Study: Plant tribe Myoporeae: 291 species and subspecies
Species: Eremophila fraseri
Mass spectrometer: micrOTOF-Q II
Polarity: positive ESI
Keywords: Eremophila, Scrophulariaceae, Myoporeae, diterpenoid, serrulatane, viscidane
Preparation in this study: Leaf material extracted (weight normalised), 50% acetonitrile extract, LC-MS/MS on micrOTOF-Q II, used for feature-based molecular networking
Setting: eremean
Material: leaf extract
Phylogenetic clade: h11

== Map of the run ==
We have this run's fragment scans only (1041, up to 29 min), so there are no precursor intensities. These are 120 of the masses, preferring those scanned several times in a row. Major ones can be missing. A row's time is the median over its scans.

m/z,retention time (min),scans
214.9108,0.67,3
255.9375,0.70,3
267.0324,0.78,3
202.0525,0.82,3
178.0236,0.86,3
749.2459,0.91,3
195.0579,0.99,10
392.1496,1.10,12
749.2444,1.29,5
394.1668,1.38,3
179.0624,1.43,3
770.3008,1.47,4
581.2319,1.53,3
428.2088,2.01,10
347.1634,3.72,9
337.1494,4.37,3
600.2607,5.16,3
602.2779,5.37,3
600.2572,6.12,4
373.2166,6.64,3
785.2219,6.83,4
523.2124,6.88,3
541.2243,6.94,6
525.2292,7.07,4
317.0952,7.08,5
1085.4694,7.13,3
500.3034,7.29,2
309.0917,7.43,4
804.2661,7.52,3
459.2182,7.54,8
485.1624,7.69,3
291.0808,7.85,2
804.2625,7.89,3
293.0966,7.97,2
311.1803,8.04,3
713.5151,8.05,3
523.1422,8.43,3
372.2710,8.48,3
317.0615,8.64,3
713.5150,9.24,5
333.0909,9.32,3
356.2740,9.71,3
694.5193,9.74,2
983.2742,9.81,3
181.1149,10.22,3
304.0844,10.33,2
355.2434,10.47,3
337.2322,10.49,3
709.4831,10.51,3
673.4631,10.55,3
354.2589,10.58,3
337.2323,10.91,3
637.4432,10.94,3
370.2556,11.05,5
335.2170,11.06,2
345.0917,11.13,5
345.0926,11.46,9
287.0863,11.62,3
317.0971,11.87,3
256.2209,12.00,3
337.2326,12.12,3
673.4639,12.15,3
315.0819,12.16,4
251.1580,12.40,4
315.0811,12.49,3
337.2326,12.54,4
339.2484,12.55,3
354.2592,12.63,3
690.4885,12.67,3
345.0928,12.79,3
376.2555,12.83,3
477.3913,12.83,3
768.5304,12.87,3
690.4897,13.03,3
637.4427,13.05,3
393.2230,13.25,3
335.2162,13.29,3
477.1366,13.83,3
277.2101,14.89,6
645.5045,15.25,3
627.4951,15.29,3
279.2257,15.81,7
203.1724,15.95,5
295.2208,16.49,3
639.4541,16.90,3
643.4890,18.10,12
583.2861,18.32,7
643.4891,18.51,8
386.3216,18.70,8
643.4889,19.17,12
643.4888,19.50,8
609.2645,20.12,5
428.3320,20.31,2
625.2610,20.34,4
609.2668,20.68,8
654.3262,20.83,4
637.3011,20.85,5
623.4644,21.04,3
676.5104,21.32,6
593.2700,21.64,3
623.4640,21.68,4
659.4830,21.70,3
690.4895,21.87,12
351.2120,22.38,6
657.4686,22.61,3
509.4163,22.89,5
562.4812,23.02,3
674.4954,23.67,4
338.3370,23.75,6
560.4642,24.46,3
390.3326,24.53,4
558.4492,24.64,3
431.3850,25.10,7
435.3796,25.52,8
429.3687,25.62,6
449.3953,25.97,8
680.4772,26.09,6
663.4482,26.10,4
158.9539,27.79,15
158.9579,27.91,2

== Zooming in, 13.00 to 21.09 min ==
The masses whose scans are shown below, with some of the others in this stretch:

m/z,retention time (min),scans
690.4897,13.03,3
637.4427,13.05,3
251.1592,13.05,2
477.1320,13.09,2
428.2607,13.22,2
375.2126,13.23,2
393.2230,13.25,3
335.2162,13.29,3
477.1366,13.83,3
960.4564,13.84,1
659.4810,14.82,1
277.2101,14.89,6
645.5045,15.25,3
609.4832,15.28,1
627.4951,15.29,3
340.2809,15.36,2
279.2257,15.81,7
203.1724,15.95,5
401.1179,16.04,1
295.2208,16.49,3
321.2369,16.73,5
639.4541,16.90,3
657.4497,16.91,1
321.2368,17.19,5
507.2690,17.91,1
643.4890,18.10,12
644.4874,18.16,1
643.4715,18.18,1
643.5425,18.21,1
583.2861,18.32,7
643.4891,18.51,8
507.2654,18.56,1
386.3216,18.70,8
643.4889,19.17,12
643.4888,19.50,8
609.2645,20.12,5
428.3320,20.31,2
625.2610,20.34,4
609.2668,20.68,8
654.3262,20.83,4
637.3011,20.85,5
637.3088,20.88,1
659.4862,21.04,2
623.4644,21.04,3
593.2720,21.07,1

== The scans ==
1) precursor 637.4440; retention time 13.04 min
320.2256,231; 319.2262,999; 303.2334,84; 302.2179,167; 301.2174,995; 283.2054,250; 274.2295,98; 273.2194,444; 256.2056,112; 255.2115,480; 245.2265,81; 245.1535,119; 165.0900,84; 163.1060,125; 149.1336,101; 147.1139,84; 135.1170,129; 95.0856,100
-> Composition C40H61O6+; not identified further.
Peaks: 95.0856: C7H11+; 135.1170: C10H15+; 149.1336: C11H17+; 165.0900: C10H13O2+; 245.1535: C16H21O2+; 245.2265: C18H29+; 255.2115: C19H27+; 273.2194: C19H29O+; 283.2054: C20H27O+; 301.2174: C20H29O2+; 303.2334: C20H31O2+; 319.2262: C20H31O3+

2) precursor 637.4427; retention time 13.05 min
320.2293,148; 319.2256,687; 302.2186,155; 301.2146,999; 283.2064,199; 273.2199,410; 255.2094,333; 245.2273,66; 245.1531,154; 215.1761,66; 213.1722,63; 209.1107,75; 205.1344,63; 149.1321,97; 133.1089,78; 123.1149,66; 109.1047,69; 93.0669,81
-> Composition C40H61O6+; not identified further. A better scan would help confirm this.
Peaks: 123.1149: C9H15+; 149.1321: C11H17+; 245.1531: C16H21O2+; 245.2273: C18H29+; 255.2094: C19H27+; 273.2199: C19H29O+; 283.2064: C20H27O+; 301.2146: C20H29O2+; 319.2256: C20H31O3+

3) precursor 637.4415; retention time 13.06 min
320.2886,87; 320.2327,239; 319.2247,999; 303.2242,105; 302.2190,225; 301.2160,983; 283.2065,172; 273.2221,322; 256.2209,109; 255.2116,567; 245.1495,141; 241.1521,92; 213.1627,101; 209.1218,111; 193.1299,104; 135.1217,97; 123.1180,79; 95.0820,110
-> Composition C40H61O6+; not identified further.
Peaks: 123.1180: C9H15+; 213.1627: C16H21+; 255.2116: C19H27+; 273.2221: C19H29O+; 283.2065: C20H27O+; 301.2160: C20H29O2+; 319.2247: C20H31O3+

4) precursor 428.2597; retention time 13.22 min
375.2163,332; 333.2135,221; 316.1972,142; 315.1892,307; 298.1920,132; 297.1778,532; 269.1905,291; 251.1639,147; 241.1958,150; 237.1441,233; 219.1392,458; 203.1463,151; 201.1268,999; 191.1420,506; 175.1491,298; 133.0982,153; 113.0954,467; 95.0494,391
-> Tentative composition C22H38NO7+. A better scan would help confirm this.
Peaks: 95.0494: C6H7O+; 113.0954: C7H13O+; 175.1491: C13H19+; 191.1420: C13H19O+; 201.1268: C14H17O+; 219.1392: C14H19O2+; 251.1639: C15H23O3+ (loss of C7H15NO4); 269.1905: C19H25O+; 375.2163: C22H31O5+ (loss of 2 H2O + NH3)

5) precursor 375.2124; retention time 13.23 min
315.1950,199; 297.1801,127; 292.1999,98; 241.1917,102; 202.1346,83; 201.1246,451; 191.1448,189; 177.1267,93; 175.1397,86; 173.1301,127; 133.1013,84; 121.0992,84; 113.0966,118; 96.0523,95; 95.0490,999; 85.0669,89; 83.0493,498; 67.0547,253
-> Tentative composition C22H31O5+.
Peaks: 67.0547: C5H7+; 83.0493: C5H7O+; 95.0490: C6H7O+; 113.0966: C7H13O+; 121.0992: C9H13+; 133.1013: C10H13+; 177.1267: C12H17O+ (loss of C10H14O4); 191.1448: C13H19O+ (loss of C9H12O4); 315.1950: C20H27O3+ (loss of C2H4O2)

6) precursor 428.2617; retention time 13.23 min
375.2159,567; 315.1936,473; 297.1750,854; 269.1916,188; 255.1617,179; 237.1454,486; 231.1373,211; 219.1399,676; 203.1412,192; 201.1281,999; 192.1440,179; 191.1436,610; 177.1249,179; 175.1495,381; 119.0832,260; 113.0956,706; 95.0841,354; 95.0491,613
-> Composition C22H38NO7+; not identified further.
Peaks: 95.0491: C6H7O+; 95.0841: C7H11+; 113.0956: C7H13O+; 175.1495: C13H19+; 191.1436: C13H19O+; 201.1281: C14H17O+; 203.1412: C14H19O+; 219.1399: C14H19O2+; 231.1373: C15H19O2+; 255.1617: C14H23O4+ (loss of C8H15NO3); 269.1916: C19H25O+; 315.1936: C20H27O3+; 375.2159: C22H31O5+ (loss of 2 H2O + NH3)

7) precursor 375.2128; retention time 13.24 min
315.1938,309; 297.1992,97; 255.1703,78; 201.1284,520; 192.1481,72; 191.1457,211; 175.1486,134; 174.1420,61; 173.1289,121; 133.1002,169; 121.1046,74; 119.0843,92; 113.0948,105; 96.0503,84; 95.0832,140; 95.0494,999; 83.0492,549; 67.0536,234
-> Tentatively Forskolin, C=CC1(C)CC(=O)C2(O)C(C)(O1)C(OC(C)=O)C(O)C1C(C)(C)CCC(O)C12C or a related isomer (C22H34O7, [M+H-2H2O]+). Class: Prenol lipids.
Ranked candidates: 0.36 Forskolin, C=CC1(C)CC(=O)C2(O)C(C)(O1)C(OC(C)=O)C(O)C1C(C)(C)CCC(O)C12C as [M+H-2H2O]+; 0.14 C=CC1(C)CC(=O)C2(O)C(C)(O1)C(OC(C)=O)C=C1C(C)(C)CCC(O)C12C as [M+H-H2O]+; 0.11 Isoforskolin, C=CC1(C)CC(=O)C2(O)C(C)(O1)C(O)C(OC(C)=O)C1C(C)(C)CCC(O)C12C as [M+H-2H2O]+; 0.39 none of these
Peaks: 67.0536: C5H7+; 83.0492: C5H7O+; 95.0494: C6H7O+; 113.0948: C7H13O+; 119.0843: C9H11+; 133.1002: C10H13+; 175.1486: C13H19+; 201.1284: C14H17O+ (loss of C8H14O4); 315.1938: C20H27O3+ (loss of C2H4O2)

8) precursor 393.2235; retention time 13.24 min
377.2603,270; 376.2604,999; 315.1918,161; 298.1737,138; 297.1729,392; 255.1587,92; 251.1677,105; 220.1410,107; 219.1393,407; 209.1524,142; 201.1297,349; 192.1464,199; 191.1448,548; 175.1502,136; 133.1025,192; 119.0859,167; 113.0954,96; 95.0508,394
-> Comes out with scan 7, and together they fit one molecule, C22H34O7, as [M+H-2H2O]+ there and [M+H-H2O]+ here. So this ion is probably C22H33O6+.

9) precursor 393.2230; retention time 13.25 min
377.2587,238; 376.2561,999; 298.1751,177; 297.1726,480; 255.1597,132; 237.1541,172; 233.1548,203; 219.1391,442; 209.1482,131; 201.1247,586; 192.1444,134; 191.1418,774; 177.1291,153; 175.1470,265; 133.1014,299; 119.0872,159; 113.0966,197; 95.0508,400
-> Comes out with scan 7, and together they fit one molecule, C22H34O7, as [M+H-2H2O]+ there and [M+H-H2O]+ here. So this ion is probably C22H33O6+.
Ranked candidates: 0.13 Forskolin, C=CC1(C)CC(=O)C2(O)C(C)(O1)C(OC(C)=O)C(O)C1C(C)(C)CCC(O)C12C as [M+H-H2O]+; 0.07 C=CC1(C)CC(=O)C2(O)C(C)(O1)C(OC(C)=O)C=C1C(C)(C)CCC(O)C12C as [M+H]+; 0.06 C=CC1(C)CC(=O)C23C(C)(O1)C(OC(C)=O)C2(O)C1C(C)(C)CCC(O)C13C as [M+H]+; 0.74 none of these
Peaks: 95.0508: C6H7O+; 113.0966: C7H13O+; 119.0872: C9H11+; 133.1014: C10H13+; 175.1470: C13H19+; 177.1291: C12H17O+; 191.1418: C13H19O+; 219.1391: C14H19O2+ (loss of C8H14O4); 233.1548: C15H21O2+ (loss of C7H12O4); 255.1597: C14H23O4+ (loss of C8H10O2); 297.1726: C16H25O5+ (loss of C6H8O)

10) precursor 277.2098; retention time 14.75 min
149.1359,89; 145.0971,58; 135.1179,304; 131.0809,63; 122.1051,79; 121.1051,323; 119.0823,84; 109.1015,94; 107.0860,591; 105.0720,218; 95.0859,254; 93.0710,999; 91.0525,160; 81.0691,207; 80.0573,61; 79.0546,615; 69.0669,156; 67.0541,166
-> Tentative composition C16H30NaO2+. A better scan would help confirm this.
Peaks: 67.0541: C5H7+; 79.0546: C6H7+; 93.0710: C7H9+; 95.0859: C7H11+ (loss of C9H19NaO2); 107.0860: C8H11+; 109.1015: C8H13+ (loss of C8H17NaO2); 135.1179: C10H15+

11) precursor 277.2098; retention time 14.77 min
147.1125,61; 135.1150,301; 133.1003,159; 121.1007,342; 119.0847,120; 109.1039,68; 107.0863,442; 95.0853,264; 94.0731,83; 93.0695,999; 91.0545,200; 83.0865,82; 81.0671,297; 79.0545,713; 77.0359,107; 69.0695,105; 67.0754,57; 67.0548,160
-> Tentative composition C16H30NaO2+. A better scan would help confirm this.
Peaks: 67.0548: C5H7+; 69.0695: C5H9+; 79.0545: C6H7+; 83.0865: C6H11+ (loss of C10H19NaO2); 91.0545: C7H7+; 93.0695: C7H9+; 95.0853: C7H11+ (loss of C9H19NaO2); 107.0863: C8H11+; 121.1007: C9H13+

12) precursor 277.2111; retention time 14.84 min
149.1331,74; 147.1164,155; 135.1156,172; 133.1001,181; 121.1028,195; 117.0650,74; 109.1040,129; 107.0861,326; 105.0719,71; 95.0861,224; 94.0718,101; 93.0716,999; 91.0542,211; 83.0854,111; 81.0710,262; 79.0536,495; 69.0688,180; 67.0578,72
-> Tentative composition C16H30NaO2+. A better scan would help confirm this.
Peaks: 69.0688: C5H9+; 81.0710: C6H9+ (loss of C10H21NaO2); 83.0854: C6H11+ (loss of C10H19NaO2); 91.0542: C7H7+; 93.0716: C7H9+; 95.0861: C7H11+ (loss of C9H19NaO2); 107.0861: C8H11+; 121.1028: C9H13+; 147.1164: C11H15+; 149.1331: C11H17+

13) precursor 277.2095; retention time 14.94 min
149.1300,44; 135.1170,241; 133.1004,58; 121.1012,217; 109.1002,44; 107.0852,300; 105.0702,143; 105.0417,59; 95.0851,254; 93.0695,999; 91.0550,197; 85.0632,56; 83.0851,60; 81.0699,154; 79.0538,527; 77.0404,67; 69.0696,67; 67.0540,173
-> Tentative composition C16H30NaO2+.
Peaks: 67.0540: C5H7+; 69.0696: C5H9+; 77.0404: C6H5+; 79.0538: C6H7+; 81.0699: C6H9+ (loss of C10H21NaO2); 83.0851: C6H11+ (loss of C10H19NaO2); 85.0632: C5H9O+ (loss of C11H21NaO); 91.0550: C7H7+; 93.0695: C7H9+; 95.0851: C7H11+ (loss of C9H19NaO2); 105.0702: C8H9+; 107.0852: C8H11+; 121.1012: C9H13+; 135.1170: C10H15+

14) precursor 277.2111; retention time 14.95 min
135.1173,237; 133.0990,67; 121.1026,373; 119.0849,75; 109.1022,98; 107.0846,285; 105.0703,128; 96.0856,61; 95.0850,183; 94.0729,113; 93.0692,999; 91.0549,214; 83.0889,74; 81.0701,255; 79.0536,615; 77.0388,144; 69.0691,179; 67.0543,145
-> Tentative composition C16H30NaO2+. A better scan would help confirm this.
Peaks: 67.0543: C5H7+; 69.0691: C5H9+; 77.0388: C6H5+; 81.0701: C6H9+ (loss of C10H21NaO2); 91.0549: C7H7+; 95.0850: C7H11+ (loss of C9H19NaO2); 105.0703: C8H9+; 109.1022: C8H13+ (loss of C8H17NaO2); 119.0849: C9H11+; 121.1026: C9H13+; 135.1173: C10H15+

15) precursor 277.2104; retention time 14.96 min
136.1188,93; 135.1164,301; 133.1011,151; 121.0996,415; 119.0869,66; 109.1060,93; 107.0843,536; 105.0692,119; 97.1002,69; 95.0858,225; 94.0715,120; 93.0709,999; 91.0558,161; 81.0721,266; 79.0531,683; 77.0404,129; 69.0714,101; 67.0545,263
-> Tentative composition C16H30NaO2+. A better scan would help confirm this.
Peaks: 67.0545: C5H7+; 69.0714: C5H9+; 91.0558: C7H7+; 93.0709: C7H9+; 95.0858: C7H11+ (loss of C9H19NaO2); 97.1002: C7H13+ (loss of C9H17NaO2); 119.0869: C9H11+; 133.1011: C10H13+; 135.1164: C10H15+

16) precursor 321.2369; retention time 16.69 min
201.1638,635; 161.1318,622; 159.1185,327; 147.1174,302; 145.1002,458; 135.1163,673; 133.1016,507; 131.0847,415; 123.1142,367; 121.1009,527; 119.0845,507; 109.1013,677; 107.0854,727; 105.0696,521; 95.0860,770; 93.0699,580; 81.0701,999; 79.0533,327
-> Tentative composition C18H34NaO3+. This spectrum alone may not be enough to confirm it.
Peaks: 81.0701: C6H9+; 93.0699: C7H9+; 95.0860: C7H11+; 105.0696: C8H9+; 107.0854: C8H11+; 109.1013: C8H13+; 121.1009: C9H13+; 133.1016: C10H13+; 135.1163: C10H15+; 147.1174: C11H15+; 159.1185: C12H15+; 201.1638: C15H21+

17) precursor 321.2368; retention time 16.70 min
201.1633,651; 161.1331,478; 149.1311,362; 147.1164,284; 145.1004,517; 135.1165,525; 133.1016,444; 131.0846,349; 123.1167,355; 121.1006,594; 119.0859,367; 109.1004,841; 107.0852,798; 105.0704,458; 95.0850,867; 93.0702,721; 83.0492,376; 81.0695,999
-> Tentative composition C18H34NaO3+. This spectrum alone may not be enough to confirm it.
Peaks: 81.0695: C6H9+; 83.0492: C5H7O+; 93.0702: C7H9+; 95.0850: C7H11+; 105.0704: C8H9+; 107.0852: C8H11+; 119.0859: C9H11+; 121.1006: C9H13+; 123.1167: C9H15+ (loss of C9H19NaO3); 133.1016: C10H13+; 135.1165: C10H15+; 147.1164: C11H15+; 161.1331: C12H17+

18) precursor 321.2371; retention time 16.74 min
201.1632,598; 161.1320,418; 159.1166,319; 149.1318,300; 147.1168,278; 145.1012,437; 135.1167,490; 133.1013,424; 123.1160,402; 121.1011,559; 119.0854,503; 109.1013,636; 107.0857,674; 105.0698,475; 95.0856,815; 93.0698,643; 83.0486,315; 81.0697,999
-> Tentative composition C18H34NaO3+. This spectrum alone may not be enough to confirm it.
Peaks: 81.0697: C6H9+; 83.0486: C5H7O+; 93.0698: C7H9+; 95.0856: C7H11+; 105.0698: C8H9+; 107.0857: C8H11+; 109.1013: C8H13+; 119.0854: C9H11+; 121.1011: C9H13+; 133.1013: C10H13+; 135.1167: C10H15+; 145.1012: C11H13+; 147.1168: C11H15+; 159.1166: C12H15+; 161.1320: C12H17+

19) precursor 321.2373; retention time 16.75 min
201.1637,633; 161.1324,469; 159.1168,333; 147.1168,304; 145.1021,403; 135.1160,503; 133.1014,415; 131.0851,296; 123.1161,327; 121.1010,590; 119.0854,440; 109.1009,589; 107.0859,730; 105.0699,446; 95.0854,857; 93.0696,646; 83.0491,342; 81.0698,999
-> Tentative composition C18H34NaO3+. This spectrum alone may not be enough to confirm it.
Peaks: 81.0698: C6H9+; 83.0491: C5H7O+; 93.0696: C7H9+; 95.0854: C7H11+; 105.0699: C8H9+; 107.0859: C8H11+; 109.1009: C8H13+; 119.0854: C9H11+; 121.1010: C9H13+; 131.0851: C10H11+; 133.1014: C10H13+; 145.1021: C11H13+; 147.1168: C11H15+; 159.1168: C12H15+; 161.1324: C12H17+; 201.1637: C15H21+

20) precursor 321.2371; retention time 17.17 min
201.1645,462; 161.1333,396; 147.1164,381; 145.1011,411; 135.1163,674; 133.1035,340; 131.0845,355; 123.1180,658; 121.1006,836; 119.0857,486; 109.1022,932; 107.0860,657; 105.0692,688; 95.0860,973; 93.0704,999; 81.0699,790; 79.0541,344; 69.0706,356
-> Tentative composition C18H34NaO3+. This spectrum alone may not be enough to confirm it.
Peaks: 69.0706: C5H9+; 79.0541: C6H7+; 81.0699: C6H9+; 93.0704: C7H9+; 95.0860: C7H11+; 107.0860: C8H11+; 109.1022: C8H13+; 119.0857: C9H11+; 121.1006: C9H13+; 123.1180: C9H15+ (loss of C9H19NaO3); 135.1163: C10H15+; 145.1011: C11H13+; 147.1164: C11H15+; 161.1333: C12H17+; 201.1645: C15H21+

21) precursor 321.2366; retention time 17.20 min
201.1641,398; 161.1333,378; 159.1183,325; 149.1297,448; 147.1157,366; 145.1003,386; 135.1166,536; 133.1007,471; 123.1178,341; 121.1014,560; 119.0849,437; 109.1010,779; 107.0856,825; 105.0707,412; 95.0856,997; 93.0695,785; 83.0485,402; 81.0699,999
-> Tentative composition C18H34NaO3+. This spectrum alone may not be enough to confirm it.
Peaks: 81.0699: C6H9+; 93.0695: C7H9+; 95.0856: C7H11+; 105.0707: C8H9+; 107.0856: C8H11+; 109.1010: C8H13+; 119.0849: C9H11+; 121.1014: C9H13+; 123.1178: C9H15+ (loss of C9H19NaO3); 133.1007: C10H13+; 135.1166: C10H15+; 159.1183: C12H15+; 161.1333: C12H17+; 201.1641: C15H21+

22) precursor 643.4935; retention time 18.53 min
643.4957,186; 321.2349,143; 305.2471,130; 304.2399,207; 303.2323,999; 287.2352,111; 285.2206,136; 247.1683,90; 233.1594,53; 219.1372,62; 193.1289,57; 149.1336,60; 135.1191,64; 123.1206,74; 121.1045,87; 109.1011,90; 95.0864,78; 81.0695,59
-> Tentative composition C40H67O6+.
Peaks: 81.0695: C6H9+; 95.0864: C7H11+; 109.1011: C8H13+; 149.1336: C11H17+; 219.1372: C14H19O2+; 247.1683: C16H23O2+; 285.2206: C20H29O+; 287.2352: C20H31O+; 303.2323: C20H31O2+; 305.2471: C20H33O2+; 643.4957: precursor

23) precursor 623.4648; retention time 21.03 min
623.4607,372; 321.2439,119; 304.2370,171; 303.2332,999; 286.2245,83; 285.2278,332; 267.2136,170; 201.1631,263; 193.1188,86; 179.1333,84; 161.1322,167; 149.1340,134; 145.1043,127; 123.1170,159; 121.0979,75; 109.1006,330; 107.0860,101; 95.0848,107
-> Tentative composition C40H63O5+. Another ion of the same compound would help confirm this.
Peaks: 95.0848: C7H11+; 107.0860: C8H11+; 109.1006: C8H13+; 123.1170: C9H15+; 149.1340: C11H17+; 161.1322: C12H17+; 201.1631: C15H21+; 267.2136: C20H27+; 303.2332: C20H31O2+; 321.2439: C20H33O3+; 623.4607: precursor

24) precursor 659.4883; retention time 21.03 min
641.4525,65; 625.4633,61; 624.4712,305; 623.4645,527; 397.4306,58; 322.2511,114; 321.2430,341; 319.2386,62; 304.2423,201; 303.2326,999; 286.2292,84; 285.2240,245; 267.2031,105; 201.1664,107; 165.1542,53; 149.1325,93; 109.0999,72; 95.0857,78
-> Tentative composition C40H67O7+. Another ion of the same compound would help confirm this.
Peaks: 95.0857: C7H11+; 109.0999: C8H13+; 149.1325: C11H17+; 285.2240: C20H29O+; 303.2326: C20H31O2+; 319.2386: C24H31+; 321.2430: C20H33O3+; 623.4645: C40H63O5+ (loss of 2 H2O)

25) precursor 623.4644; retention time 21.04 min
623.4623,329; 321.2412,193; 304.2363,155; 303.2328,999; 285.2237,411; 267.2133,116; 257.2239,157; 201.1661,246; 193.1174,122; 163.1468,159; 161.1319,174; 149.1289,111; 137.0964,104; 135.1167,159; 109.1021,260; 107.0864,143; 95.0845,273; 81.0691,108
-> Tentative composition C40H63O5+. Another ion of the same compound would help confirm this.
Peaks: 81.0691: C6H9+; 95.0845: C7H11+; 107.0864: C8H11+; 109.1021: C8H13+; 135.1167: C10H15+; 137.0964: C9H13O+; 161.1319: C12H17+; 163.1468: C12H19+; 257.2239: C19H29+; 267.2133: C20H27+; 285.2237: C20H29O+; 303.2328: C20H31O2+; 321.2412: C20H33O3+; 623.4623: precursor

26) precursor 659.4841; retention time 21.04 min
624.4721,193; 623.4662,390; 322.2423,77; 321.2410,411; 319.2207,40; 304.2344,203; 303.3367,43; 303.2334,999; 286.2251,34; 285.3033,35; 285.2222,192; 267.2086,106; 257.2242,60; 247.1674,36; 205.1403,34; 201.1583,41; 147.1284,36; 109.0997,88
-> Tentative composition C40H67O7+. Another ion of the same compound would help confirm this.
Peaks: 109.0997: C8H13+; 257.2242: C19H29+; 267.2086: C20H27+; 285.2222: C20H29O+; 303.2334: C20H31O2+; 321.2410: C20H33O3+; 623.4662: C40H63O5+ (loss of 2 H2O)

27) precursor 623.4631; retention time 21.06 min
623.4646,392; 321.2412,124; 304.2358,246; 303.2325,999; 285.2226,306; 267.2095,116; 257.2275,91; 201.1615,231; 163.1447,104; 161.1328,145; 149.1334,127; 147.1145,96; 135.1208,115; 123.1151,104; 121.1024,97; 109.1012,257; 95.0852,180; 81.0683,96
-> Tentative composition C40H63O5+. Another ion of the same compound would help confirm this.
Peaks: 81.0683: C6H9+; 95.0852: C7H11+; 109.1012: C8H13+; 121.1024: C9H13+; 123.1151: C9H15+; 149.1334: C11H17+; 161.1328: C12H17+; 201.1615: C15H21+; 257.2275: C19H29+; 267.2095: C20H27+; 285.2226: C20H29O+; 303.2325: C20H31O2+; 321.2412: C20H33O3+; 623.4646: precursor

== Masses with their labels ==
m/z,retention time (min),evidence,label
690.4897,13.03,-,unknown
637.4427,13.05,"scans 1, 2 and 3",C40H61O6+
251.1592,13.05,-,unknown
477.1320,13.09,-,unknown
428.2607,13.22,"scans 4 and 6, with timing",probably [M+NH4]+ of the molecule that gives 375.2126 (tentatively Forskolin or an isomer)
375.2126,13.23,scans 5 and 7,"tentatively Forskolin or an isomer, C22H34O7 [M+H-2H2O]+"
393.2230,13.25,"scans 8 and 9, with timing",probably [M+H-H2O]+ of the molecule that gives 375.2126 (tentatively Forskolin or an isomer)
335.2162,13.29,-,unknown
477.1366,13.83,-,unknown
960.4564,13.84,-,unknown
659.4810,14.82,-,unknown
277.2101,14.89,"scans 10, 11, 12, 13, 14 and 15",tentatively C16H30NaO2+
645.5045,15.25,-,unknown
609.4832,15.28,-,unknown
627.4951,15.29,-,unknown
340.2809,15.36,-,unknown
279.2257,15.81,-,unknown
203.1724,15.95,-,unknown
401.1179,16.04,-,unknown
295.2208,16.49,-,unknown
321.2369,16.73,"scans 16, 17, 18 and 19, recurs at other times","tentatively C18H34NaO3+ (perhaps background, or a peak's tail)"
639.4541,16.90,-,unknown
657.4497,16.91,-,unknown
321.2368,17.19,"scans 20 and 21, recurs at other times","tentatively C18H34NaO3+ (perhaps background, or a peak's tail)"
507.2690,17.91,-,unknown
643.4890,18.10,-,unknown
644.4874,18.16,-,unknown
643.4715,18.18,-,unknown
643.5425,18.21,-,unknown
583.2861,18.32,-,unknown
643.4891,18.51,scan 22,tentatively C40H67O6+
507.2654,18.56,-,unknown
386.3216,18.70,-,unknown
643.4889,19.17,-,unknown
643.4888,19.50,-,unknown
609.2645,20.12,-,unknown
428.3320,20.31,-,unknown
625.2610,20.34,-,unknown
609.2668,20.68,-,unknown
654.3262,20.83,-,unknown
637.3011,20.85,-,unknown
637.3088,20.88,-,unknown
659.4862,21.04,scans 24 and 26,tentatively C40H67O7+
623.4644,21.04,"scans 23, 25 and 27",tentatively C40H63O5+
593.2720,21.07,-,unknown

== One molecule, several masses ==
- At 13.23 min, 3 masses probably come from one molecule, tentatively Forskolin or an isomer (C22H34O7): 375.2126 [M+H-2H2O]+, 428.2607 [M+NH4]+ and 393.2230 [M+H-H2O]+.